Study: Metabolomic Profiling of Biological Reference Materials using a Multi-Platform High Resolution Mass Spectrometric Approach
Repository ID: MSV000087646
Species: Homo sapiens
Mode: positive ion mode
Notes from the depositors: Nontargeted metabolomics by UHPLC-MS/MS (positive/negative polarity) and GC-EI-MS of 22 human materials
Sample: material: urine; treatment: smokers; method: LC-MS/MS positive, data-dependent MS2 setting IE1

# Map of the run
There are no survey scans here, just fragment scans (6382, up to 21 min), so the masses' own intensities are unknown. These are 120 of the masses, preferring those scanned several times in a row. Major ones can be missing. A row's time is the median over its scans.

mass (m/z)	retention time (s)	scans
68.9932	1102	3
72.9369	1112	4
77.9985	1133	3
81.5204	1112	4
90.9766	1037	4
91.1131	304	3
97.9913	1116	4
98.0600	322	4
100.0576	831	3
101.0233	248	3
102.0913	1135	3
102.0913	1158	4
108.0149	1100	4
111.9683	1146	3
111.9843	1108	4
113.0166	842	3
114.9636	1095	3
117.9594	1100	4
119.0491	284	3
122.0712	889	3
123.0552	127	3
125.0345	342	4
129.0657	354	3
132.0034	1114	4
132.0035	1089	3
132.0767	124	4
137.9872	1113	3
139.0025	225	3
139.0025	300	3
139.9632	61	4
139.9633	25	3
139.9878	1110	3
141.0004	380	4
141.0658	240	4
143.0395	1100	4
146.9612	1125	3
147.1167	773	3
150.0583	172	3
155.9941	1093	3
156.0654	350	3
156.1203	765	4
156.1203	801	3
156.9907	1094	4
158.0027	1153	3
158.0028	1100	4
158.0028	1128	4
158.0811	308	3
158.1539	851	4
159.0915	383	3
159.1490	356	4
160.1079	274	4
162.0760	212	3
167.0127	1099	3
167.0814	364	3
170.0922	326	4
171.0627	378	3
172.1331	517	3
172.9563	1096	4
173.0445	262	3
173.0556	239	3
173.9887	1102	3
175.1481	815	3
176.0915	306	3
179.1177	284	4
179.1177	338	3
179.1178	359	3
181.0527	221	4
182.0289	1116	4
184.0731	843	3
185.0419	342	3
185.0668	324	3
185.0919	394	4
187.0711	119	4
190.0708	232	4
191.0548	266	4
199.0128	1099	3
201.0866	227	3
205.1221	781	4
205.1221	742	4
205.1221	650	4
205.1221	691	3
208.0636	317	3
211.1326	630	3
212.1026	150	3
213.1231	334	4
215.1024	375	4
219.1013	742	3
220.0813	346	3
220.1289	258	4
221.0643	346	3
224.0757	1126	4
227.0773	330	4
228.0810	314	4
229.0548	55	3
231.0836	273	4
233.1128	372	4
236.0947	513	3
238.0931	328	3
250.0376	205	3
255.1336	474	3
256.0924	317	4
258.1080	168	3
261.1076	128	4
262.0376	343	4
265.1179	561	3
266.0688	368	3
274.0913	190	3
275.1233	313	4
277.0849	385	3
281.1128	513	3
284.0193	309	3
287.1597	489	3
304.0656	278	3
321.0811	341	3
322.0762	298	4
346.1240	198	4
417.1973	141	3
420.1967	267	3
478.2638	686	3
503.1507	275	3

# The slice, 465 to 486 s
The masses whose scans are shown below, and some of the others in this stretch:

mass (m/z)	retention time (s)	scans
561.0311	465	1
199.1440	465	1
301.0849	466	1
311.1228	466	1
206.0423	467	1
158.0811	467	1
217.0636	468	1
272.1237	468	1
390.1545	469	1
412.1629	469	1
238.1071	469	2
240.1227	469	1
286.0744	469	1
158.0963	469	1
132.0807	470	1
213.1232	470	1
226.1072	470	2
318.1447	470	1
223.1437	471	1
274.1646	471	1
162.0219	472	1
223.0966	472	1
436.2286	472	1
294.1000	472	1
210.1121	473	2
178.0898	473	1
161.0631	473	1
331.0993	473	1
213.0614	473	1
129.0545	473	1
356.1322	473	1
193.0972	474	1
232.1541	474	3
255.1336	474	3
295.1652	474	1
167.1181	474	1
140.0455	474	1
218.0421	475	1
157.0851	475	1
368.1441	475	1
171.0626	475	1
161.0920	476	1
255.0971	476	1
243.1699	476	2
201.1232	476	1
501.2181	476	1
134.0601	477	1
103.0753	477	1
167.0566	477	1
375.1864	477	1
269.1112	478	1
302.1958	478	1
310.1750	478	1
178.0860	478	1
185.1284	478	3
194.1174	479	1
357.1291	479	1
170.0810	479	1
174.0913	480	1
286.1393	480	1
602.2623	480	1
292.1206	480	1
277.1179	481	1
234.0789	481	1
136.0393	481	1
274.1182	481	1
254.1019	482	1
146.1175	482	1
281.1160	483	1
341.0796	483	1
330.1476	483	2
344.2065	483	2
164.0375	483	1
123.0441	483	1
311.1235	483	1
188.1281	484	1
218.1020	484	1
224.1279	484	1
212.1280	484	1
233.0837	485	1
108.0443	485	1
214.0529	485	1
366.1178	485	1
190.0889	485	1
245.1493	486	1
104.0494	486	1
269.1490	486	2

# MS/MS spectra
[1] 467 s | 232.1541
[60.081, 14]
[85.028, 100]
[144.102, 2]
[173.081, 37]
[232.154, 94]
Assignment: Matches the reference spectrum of CAR 4:0: C11H22NO4, ion [M]+. Belongs to acylcarnitine.
Annotated peaks:
- 232.154 C11H22NO4+ precursor
- 173.081 C8H13O4+
- 144.102 C7H14NO2+
- 85.028 C4H5O2+
- 60.081 C3H10N+

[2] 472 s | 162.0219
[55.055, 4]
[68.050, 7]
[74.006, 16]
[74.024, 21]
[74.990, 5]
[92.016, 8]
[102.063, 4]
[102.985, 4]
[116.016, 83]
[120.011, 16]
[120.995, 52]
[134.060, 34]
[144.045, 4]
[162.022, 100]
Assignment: Ion formula C5H8NO3S+; adduct and structure open. Likely class: Carboxylic acids and derivatives.
Annotated peaks:
- 162.022 C5H8NO3S+ precursor
- 120.995 C3H5O3S+
- 120.011 C3H6NO2S+
- 116.016 C4H6NOS+
- 102.985 C3H3O2S+
- 92.016 C2H6NOS+
- 74.990 C2H3OS+
- 74.024 C2H4NO2+
- 74.006 C2H4NS+
- 68.050 C4H6N+
- 55.055 C4H7+

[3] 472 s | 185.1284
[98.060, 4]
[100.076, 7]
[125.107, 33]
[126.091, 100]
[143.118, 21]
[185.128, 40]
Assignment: Ion formula C9H17N2O2+; adduct and structure open. Likely class: Pyrrolidines.
Annotated peaks:
- 185.128 C9H17N2O2+ precursor
- 143.118 C7H15N2O+
- 126.091 C7H12NO+
- 125.107 C7H13N2+
- 100.076 C5H10NO+

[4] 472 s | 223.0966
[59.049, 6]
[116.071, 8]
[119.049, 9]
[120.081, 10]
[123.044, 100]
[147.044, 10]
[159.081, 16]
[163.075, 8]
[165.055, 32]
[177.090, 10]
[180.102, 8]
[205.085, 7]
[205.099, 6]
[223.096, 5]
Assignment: Precursor ion composition C12H15O4+; no structure assigned.
Annotated peaks:
- 223.096 C12H15O4+ precursor
- 205.085 C12H13O3+
- 177.090 C11H13O2+
- 165.055 C9H9O3+
- 163.075 C10H11O2+
- 159.081 C11H11O+
- 147.044 C9H7O2+
- 123.044 C7H7O2+
- 119.049 C8H7O+
- 59.049 C3H7O+

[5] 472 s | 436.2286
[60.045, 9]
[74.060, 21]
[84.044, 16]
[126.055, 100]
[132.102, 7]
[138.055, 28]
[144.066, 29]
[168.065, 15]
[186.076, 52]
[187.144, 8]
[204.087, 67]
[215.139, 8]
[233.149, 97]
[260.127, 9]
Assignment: Likely formula C18H33N3O9 ([M+H]+, ion C18H34N3O9+). Likely class: Organooxygen compounds.
Chance of each structure for C18H33N3O9 [M+H]+:
- CC(=O)NC1C(OC(C)C(N)C(=O)NC(CC(C)C)C(=O)O)OC(CO)C(O)C1O (in silico), p=0.10
- CCC(C)C(NC(=O)C(N)C(C)OC1OC(CO)C(O)C(O)C1NC(C)=O)C(=O)O (in silico), p=0.06
- other, p=0.84
Annotated peaks:
- 233.149 C10H21N2O4+
- 215.139 C10H19N2O3+
- 204.087 C8H14NO5+
- 187.144 C9H19N2O2+
- 186.076 C8H12NO4+
- 168.065 C8H10NO3+
- 144.066 C6H10NO3+
- 138.055 C7H8NO2+
- 132.102 C6H14NO2+
- 126.055 C6H8NO2+
- 84.044 C4H6NO+
- 74.060 C3H8NO+
- 60.045 C2H6NO+

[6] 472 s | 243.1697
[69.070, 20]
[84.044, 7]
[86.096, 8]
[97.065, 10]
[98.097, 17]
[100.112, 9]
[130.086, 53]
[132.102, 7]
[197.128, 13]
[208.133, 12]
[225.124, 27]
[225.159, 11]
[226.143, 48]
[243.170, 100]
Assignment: Ion formula C12H23N2O3+; adduct and structure open.
Annotated peaks:
- 243.170 C12H23N2O3+ precursor
- 226.143 C12H20NO3+
- 225.159 C12H21N2O2+
- 208.133 C12H18NO2+
- 197.128 C10H17N2O2+
- 132.102 C6H14NO2+
- 130.086 C6H12NO2+
- 100.112 C6H14N+
- 98.097 C6H12N+
- 97.065 C6H9O+
- 86.096 C5H12N+
- 84.044 C4H6NO+
- 69.070 C5H9+

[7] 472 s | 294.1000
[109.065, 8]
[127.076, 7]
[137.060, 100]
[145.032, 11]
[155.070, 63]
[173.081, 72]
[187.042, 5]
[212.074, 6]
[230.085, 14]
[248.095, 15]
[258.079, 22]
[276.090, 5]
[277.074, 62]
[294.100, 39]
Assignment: Likely formula C11H19NO6S ([M+H]+, ion C11H20NO6S+). Likely class: Carboxylic acids and derivatives.
Chance of each structure for C11H19NO6S [M+H]+:
- NC(CSC(CCCCC(=O)O)CC(=O)O)C(=O)O (in silico), p=0.13
- other, p=0.87
Annotated peaks:
- 294.100 C11H20NO6S+ precursor
- 277.074 C11H17O6S+
- 276.090 C11H18NO5S+
- 258.079 C11H16NO4S+
- 248.095 C10H18NO4S+
- 230.085 C10H16NO3S+
- 212.074 C10H14NO2S+
- 187.042 C8H11O3S+
- 173.081 C8H13O4+
- 155.070 C8H11O3+
- 145.032 C6H9O2S+
- 137.060 C8H9O2+
- 127.076 C7H11O2+
- 109.065 C7H9O+

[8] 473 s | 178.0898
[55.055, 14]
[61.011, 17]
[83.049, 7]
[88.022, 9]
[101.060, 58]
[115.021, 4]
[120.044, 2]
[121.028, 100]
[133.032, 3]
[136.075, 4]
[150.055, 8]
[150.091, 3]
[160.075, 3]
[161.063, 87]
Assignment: Precursor loses NH3 to 161.063. By mass alone: 101.060 C5H9O2+, 55.055 C4H7+.

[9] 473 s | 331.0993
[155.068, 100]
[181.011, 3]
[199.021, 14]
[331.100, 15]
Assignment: Ion formula probably C12H20NaO9+.
Chance of each structure for C12H20O9 [M+Na]+:
- CC(=O)CC(O)C(C)OC1OC(C(=O)O)C(O)C(O)C1O, p=0.14
- CC(C)(C)OC(=O)COC1OC(C(=O)O)C(O)C(O)C1O, p=0.05
- other, p=0.81
Annotated peaks:
- 331.100 C12H20NaO9+ precursor
- 199.021 C6H8NaO6+
- 155.068 C6H12NaO3+

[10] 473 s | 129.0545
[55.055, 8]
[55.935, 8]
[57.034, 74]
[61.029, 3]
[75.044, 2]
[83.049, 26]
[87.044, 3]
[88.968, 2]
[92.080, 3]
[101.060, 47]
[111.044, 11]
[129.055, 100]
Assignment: Likely formula C6H8O3 ([M+H]+, ion C6H9O3+).
Annotated peaks:
- 129.055 C6H9O3+ precursor
- 111.044 C6H7O2+
- 101.060 C5H9O2+
- 87.044 C4H7O2+
- 83.049 C5H7O+
- 57.034 C3H5O+
- 55.055 C4H7+

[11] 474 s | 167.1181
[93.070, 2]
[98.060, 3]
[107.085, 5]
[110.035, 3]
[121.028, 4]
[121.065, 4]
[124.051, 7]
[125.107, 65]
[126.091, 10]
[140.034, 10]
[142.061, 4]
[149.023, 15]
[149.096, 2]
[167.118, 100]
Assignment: Ion formula probably C9H15N2O+. Another ion of the same compound would help confirm this.
Annotated peaks:
- 167.118 C9H15N2O+ precursor
- 126.091 C7H12NO+
- 125.107 C7H13N2+
- 121.065 C8H9O+
- 107.085 C8H11+
- 98.060 C5H8NO+

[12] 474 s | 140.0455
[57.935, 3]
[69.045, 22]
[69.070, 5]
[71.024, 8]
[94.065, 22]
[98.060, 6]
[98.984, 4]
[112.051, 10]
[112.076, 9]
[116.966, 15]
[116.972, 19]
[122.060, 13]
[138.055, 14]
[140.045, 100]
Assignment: Ion formula probably C5H6N3O2+.

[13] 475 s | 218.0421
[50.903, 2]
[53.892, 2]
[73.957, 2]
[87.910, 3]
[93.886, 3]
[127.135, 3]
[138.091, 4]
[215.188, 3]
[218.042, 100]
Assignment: Ion formula C9H9NNaO4+; adduct and structure open. Another ion of the same compound would help confirm this.

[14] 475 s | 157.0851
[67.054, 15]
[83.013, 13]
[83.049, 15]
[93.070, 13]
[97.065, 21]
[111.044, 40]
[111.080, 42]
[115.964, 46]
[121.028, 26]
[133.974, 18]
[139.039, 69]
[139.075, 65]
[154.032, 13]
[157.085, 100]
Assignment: Likely formula C8H12O3 ([M+H]+, ion C8H13O3+).
Annotated peaks:
- 157.085 C8H13O3+ precursor
- 139.075 C8H11O2+
- 111.080 C7H11O+
- 111.044 C6H7O2+
- 97.065 C6H9O+
- 93.070 C7H9+
- 83.049 C5H7O+
- 83.013 C4H3O2+
- 67.054 C5H7+

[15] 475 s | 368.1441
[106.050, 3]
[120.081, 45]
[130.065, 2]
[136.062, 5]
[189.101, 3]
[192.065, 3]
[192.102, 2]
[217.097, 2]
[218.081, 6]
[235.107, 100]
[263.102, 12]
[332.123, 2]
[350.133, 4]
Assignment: Tentatively Asp-Phe-Ser, NC(CC(=O)O)C(=O)NC(Cc1ccccc1)C(=O)NC(CO)C(=O)O or a related isomer (C16H21N3O7, [M+H]+).
Chance of each structure for C16H21N3O7 [M+H]+:
- Asp-Phe-Ser, NC(CC(=O)O)C(=O)NC(Cc1ccccc1)C(=O)NC(CO)C(=O)O, p=0.24
- NC(CC(=O)NC(Cc1ccccc1)C(=O)NC(CO)C(=O)O)C(=O)O (in silico), p=0.05
- other, p=0.71
Annotated peaks:
- 263.102 C13H15N2O4+
- 235.107 C12H15N2O3+
- 218.081 C12H12NO3+
- 120.081 C8H10N+

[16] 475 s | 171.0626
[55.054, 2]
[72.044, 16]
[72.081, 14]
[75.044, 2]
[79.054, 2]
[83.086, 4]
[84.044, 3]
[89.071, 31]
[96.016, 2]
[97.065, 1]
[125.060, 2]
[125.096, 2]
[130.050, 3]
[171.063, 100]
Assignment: Ion formula probably C6H12NaO4+.

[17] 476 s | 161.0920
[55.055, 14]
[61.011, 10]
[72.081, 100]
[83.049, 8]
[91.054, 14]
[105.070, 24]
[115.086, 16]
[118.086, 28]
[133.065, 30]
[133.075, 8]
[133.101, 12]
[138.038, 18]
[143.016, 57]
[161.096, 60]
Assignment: Likely formula C6H12N2O3 ([M+H]+, ion C6H13N2O3+).

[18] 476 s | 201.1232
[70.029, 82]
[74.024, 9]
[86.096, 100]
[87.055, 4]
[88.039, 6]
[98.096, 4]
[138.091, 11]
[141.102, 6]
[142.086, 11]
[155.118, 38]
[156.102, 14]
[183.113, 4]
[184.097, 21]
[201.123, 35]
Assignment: Ion formula C9H17N2O3+; adduct and structure open. Likely class: Carboxylic acids and derivatives.
Annotated peaks:
- 201.123 C9H17N2O3+ precursor
- 184.097 C9H14NO3+
- 183.113 C9H15N2O2+
- 156.102 C8H14NO2+
- 155.118 C8H15N2O+
- 142.086 C7H12NO2+
- 141.102 C7H13N2O+
- 138.091 C8H12NO+
- 88.039 C3H6NO2+
- 86.096 C5H12N+
- 74.024 C2H4NO2+
- 70.029 C3H4NO+

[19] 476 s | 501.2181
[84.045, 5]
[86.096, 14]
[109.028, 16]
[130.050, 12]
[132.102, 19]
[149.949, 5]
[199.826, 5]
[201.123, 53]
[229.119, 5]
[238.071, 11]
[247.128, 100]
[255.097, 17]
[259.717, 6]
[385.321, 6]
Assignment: By mass alone: 132.102 C6H14NO2+, 130.050 C5H8NO3+, 109.028 C6H5O2+, 86.096 C5H12N+, 84.045 C4H6NO+. Candidate ion formulas, none certain: C21H33N4O10+, score 0.31.

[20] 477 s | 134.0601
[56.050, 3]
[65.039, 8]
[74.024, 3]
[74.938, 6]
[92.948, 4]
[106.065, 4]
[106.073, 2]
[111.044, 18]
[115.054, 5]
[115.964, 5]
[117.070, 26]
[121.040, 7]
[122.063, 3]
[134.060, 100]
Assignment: Ion formula probably C8H8NO+.

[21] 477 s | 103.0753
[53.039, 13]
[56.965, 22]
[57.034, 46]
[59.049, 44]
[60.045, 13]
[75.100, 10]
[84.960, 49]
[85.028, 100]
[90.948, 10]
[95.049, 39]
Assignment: Likely formula C5H10O2 ([M+H]+, ion C5H11O2+).

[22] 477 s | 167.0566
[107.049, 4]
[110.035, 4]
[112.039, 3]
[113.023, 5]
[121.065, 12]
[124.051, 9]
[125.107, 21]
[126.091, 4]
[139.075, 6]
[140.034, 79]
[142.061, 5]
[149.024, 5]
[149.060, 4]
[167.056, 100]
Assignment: Ion formula probably C6H7N4O2+. The call may need more than this one scan.

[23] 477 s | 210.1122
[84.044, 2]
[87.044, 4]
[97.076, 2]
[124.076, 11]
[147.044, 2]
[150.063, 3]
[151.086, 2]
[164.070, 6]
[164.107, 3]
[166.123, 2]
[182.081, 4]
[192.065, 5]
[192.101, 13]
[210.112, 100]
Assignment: Likely formula C11H15NO3 ([M+H]+, ion C11H16NO3+).
Annotated peaks:
- 210.112 C11H16NO3+ precursor
- 192.101 C11H14NO2+
- 182.081 C9H12NO3+
- 166.123 C10H16NO+
- 164.107 C10H14NO+
- 164.070 C9H10NO2+
- 147.044 C9H7O2+
- 124.076 C7H10NO+
- 87.044 C4H7O2+
- 84.044 C4H6NO+

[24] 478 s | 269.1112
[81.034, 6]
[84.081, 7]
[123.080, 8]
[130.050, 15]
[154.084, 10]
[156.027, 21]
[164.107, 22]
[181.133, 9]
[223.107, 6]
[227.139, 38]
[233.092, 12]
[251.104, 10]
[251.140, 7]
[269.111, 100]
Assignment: Ion formula probably C10H18N2NaO5+. Another ion of the same compound would help confirm this.
Annotated peaks:
- 269.111 C10H18N2NaO5+ precursor
- 156.027 C4H7NNaO4+
- 154.084 C6H13NNaO2+
- 130.050 C5H8NO3+
- 123.080 C8H11O+
- 84.081 C5H10N+
- 81.034 C5H5O+

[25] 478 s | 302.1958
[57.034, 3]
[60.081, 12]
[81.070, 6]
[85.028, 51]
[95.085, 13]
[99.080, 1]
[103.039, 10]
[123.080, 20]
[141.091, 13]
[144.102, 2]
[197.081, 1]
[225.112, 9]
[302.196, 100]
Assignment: Fragments are those of a acylcarnitine. Mass fits CAR 8:1;O, C15H27NO5, as [M+H]+.
Annotated peaks:
- 302.196 C15H28NO5+ precursor
- 225.112 C12H17O4+
- 144.102 C7H14NO2+
- 141.091 C8H13O2+
- 123.080 C8H11O+
- 103.039 C4H7O3+
- 95.085 C7H11+
- 85.028 C4H5O2+
- 81.070 C6H9+
- 60.081 C3H10N+
- 57.034 C3H5O+

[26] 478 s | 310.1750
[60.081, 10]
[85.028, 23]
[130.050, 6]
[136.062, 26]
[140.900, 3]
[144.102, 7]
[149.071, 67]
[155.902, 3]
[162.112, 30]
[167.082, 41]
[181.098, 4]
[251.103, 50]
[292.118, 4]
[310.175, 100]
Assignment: Ion formula probably C15H24N3O4+. Another ion of the same compound would help confirm this.
Annotated peaks:
- 310.175 C15H24N3O4+ precursor
- 251.103 C12H15N2O4+
- 181.098 C9H13N2O2+
- 167.082 C8H11N2O2+
- 162.112 C7H16NO3+
- 149.071 C8H9N2O+
- 144.102 C7H14NO2+
- 130.050 C5H8NO3+
- 85.028 C4H5O2+
- 60.081 C3H10N+

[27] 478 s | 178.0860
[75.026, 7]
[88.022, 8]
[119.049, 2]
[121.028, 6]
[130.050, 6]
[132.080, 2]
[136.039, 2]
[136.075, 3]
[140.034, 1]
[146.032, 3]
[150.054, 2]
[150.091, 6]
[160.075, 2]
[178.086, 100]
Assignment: Ion formula probably C10H12NO2+.

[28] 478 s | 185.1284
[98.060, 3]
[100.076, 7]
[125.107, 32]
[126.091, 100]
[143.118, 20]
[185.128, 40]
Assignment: Ion formula C9H17N2O2+; adduct and structure open. Likely class: Pyrrolidines.
Annotated peaks:
- 185.128 C9H17N2O2+ precursor
- 143.118 C7H15N2O+
- 126.091 C7H12NO+
- 125.107 C7H13N2+
- 100.076 C5H10NO+

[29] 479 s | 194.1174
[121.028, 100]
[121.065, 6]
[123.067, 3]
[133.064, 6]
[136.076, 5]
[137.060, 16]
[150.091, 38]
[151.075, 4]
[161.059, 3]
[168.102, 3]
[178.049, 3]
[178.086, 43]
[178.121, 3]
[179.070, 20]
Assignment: Likely formula C11H15NO2 ([M+H]+, ion C11H16NO2+).
Chance of each structure for C11H15NO2 [M+H]+:
- N-butyl-4-hydroxybenzamide, CCCCNC(=O)c1ccc(O)cc1, p=0.07
- 4-hydroxy-N-(2-methylpropyl)benzamide, CC(C)CNC(=O)c1ccc(O)cc1, p=0.06
- other, p=0.87
Annotated peaks:
- 178.086 C10H12NO2+
- 151.075 C9H11O2+
- 150.091 C9H12NO+
- 137.060 C8H9O2+
- 136.076 C8H10NO+
- 133.064 C9H9O+
- 121.065 C8H9O+
- 121.028 C7H5O2+

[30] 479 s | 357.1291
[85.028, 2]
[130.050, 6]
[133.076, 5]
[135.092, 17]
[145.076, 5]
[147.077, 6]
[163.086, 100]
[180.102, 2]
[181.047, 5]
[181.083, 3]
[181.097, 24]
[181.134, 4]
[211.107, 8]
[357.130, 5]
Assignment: Ion formula probably C15H21N2O8+.
Annotated peaks:
- 357.130 C15H21N2O8+ precursor
- 211.107 C10H15N2O3+
- 181.097 C9H13N2O2+
- 163.086 C9H11N2O+
- 147.077 C5H11N2O3+
- 145.076 C9H9N2+
- 135.092 C8H11N2+
- 133.076 C8H9N2+
- 130.050 C5H8NO3+

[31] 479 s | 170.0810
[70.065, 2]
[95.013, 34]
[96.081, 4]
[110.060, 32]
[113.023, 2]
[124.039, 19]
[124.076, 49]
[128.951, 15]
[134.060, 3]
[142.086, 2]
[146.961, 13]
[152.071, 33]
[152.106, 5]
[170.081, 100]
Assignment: Ion formula C8H12NO3+; adduct and structure open.
Annotated peaks:
- 170.081 C8H12NO3+ precursor
- 152.071 C8H10NO2+
- 142.086 C7H12NO2+
- 134.060 C8H8NO+
- 124.076 C7H10NO+
- 124.039 C6H6NO2+
- 110.060 C6H8NO+
- 96.081 C6H10N+
- 95.013 C5H3O2+
- 70.065 C4H8N+

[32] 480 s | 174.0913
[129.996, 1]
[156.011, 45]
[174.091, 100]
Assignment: Ion formula C11H12NO+; adduct and structure open. This scan alone may not settle the call.

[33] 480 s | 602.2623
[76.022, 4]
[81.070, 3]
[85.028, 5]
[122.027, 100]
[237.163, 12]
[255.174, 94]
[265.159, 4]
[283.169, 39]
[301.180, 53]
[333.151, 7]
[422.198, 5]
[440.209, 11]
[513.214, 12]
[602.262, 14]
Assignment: Ion formula probably C28H44NO11S+.
Annotated peaks:
- 602.262 C28H44NO11S+ precursor
- 513.214 C25H37O9S+
- 440.209 C22H34NO6S+
- 422.198 C22H32NO5S+
- 333.151 C19H25O3S+
- 301.180 C19H25O3+
- 283.169 C19H23O2+
- 265.159 C19H21O+
- 255.174 C18H23O+
- 237.163 C18H21+
- 122.027 C3H8NO2S+
- 85.028 C4H5O2+

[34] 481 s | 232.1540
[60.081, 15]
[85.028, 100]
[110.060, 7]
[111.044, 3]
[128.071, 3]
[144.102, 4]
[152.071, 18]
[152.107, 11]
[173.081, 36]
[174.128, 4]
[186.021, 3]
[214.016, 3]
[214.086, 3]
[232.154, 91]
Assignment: [M+H]+ of CAR 4:0, C11H21NO4 (rule-based lipid annotation).
Annotated peaks:
- 232.154 C11H22NO4+ precursor
- 173.081 C8H13O4+
- 152.107 C9H14NO+
- 152.071 C8H10NO2+
- 110.060 C6H8NO+
- 85.028 C4H5O2+
- 60.081 C3H10N+

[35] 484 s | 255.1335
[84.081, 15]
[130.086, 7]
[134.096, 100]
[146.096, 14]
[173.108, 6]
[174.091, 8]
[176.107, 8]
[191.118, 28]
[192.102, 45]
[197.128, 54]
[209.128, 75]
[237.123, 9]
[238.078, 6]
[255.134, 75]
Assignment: Likely formula C12H18N2O4 ([M+H]+, ion C12H19N2O4+).
Chance of each structure for C12H18N2O4 [M+H]+:
- pyrraline, NC(CCCCn1c(C=O)ccc1CO)C(=O)O, p=0.09
- NC(CCCCn1cccc1C(=O)CO)C(=O)O (in silico), p=0.05
- other, p=0.86
Annotated peaks:
- 255.134 C12H19N2O4+ precursor
- 237.123 C12H17N2O3+
- 209.128 C11H17N2O2+
- 197.128 C10H17N2O2+
- 192.102 C11H14NO2+
- 191.118 C11H15N2O+
- 176.107 C11H14NO+
- 174.091 C11H12NO+
- 173.108 C11H13N2+
- 146.096 C10H12N+
- 134.096 C9H12N+
- 130.086 C6H12NO2+
- 84.081 C5H10N+

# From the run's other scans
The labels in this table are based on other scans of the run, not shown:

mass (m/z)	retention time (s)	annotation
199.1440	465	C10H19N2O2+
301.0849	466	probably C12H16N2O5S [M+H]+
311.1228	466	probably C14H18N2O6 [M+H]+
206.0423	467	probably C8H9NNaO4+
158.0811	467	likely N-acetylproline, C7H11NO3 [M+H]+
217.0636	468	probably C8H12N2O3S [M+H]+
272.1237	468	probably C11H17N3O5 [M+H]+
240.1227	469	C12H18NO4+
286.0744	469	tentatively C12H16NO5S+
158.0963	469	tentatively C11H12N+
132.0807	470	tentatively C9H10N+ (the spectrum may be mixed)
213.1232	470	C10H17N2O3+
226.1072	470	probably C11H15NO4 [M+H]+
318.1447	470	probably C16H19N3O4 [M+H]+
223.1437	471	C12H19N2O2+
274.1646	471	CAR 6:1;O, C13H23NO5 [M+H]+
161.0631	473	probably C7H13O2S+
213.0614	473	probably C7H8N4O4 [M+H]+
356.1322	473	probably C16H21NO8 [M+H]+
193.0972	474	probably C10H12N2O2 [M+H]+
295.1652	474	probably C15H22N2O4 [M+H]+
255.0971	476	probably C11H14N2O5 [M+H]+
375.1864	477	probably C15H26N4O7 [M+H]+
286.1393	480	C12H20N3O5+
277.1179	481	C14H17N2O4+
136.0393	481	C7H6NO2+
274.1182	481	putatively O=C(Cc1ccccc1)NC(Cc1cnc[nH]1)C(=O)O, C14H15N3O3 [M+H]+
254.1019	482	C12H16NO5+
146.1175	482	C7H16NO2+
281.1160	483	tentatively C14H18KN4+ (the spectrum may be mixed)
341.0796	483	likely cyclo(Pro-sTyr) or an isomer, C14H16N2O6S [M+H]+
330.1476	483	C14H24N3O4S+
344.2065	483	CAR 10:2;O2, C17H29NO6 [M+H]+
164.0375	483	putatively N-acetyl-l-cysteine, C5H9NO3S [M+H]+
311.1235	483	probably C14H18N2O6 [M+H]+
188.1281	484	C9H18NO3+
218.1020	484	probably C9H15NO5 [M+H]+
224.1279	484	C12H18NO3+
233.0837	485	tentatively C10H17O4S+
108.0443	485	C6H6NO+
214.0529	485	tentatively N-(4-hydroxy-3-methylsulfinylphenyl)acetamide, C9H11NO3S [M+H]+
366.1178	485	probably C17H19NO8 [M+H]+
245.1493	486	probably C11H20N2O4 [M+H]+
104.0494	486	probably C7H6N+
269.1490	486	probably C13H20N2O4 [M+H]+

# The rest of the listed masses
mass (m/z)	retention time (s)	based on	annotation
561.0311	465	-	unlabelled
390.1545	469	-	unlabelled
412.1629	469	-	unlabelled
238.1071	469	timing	probably [M+H-NH3]+ of the molecule that gives 255.1336 (C12H18N2O4)
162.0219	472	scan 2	C5H8NO3S+
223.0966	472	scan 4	C12H15O4+
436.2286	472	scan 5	probably C18H33N3O9 [M+H]+
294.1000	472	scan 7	probably C11H19NO6S [M+H]+
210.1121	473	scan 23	probably C11H15NO3 [M+H]+
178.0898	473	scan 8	unlabelled
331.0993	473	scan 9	tentatively C12H20NaO9+
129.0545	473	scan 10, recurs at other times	probably C6H8O3 [M+H]+ (perhaps background, or a peak's tail)
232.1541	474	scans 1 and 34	putatively CAR 4:0, C11H22NO4 [M]+
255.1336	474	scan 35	probably C12H18N2O4 [M+H]+
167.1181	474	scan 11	tentatively C9H15N2O+
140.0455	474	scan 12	tentatively C5H6N3O2+
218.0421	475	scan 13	probably C9H9NNaO4+
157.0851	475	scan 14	probably C8H12O3 [M+H]+
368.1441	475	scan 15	tentatively Asp-Phe-Ser or an isomer, C16H21N3O7 [M+H]+
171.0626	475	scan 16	tentatively C6H12NaO4+
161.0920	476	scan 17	probably C6H12N2O3 [M+H]+
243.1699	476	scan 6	C12H23N2O3+
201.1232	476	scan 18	C9H17N2O3+
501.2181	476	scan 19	unlabelled
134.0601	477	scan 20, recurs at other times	tentatively C8H8NO+ (perhaps background, or a peak's tail)
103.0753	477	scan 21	probably C5H10O2 [M+H]+
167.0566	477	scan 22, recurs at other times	tentatively C6H7N4O2+ (perhaps background, or a peak's tail)
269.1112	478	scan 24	tentatively C10H18N2NaO5+
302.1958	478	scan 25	CAR 8:1;O, C15H27NO5 [M+H]+
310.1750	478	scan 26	tentatively C15H24N3O4+
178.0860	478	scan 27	tentatively C10H12NO2+
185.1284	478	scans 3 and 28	C9H17N2O2+
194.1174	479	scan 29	probably C11H15NO2 [M+H]+
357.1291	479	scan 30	tentatively C15H21N2O8+
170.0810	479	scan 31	C8H12NO3+
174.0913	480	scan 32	probably C11H12NO+
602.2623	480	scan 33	tentatively C28H44NO11S+
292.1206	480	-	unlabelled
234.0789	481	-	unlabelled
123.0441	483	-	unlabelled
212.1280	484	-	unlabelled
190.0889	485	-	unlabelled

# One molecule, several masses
- At 474 s, 2 masses probably come from one molecule, C12H18N2O4: 255.1336 [M+H]+ and 238.1071 [M+H-NH3]+.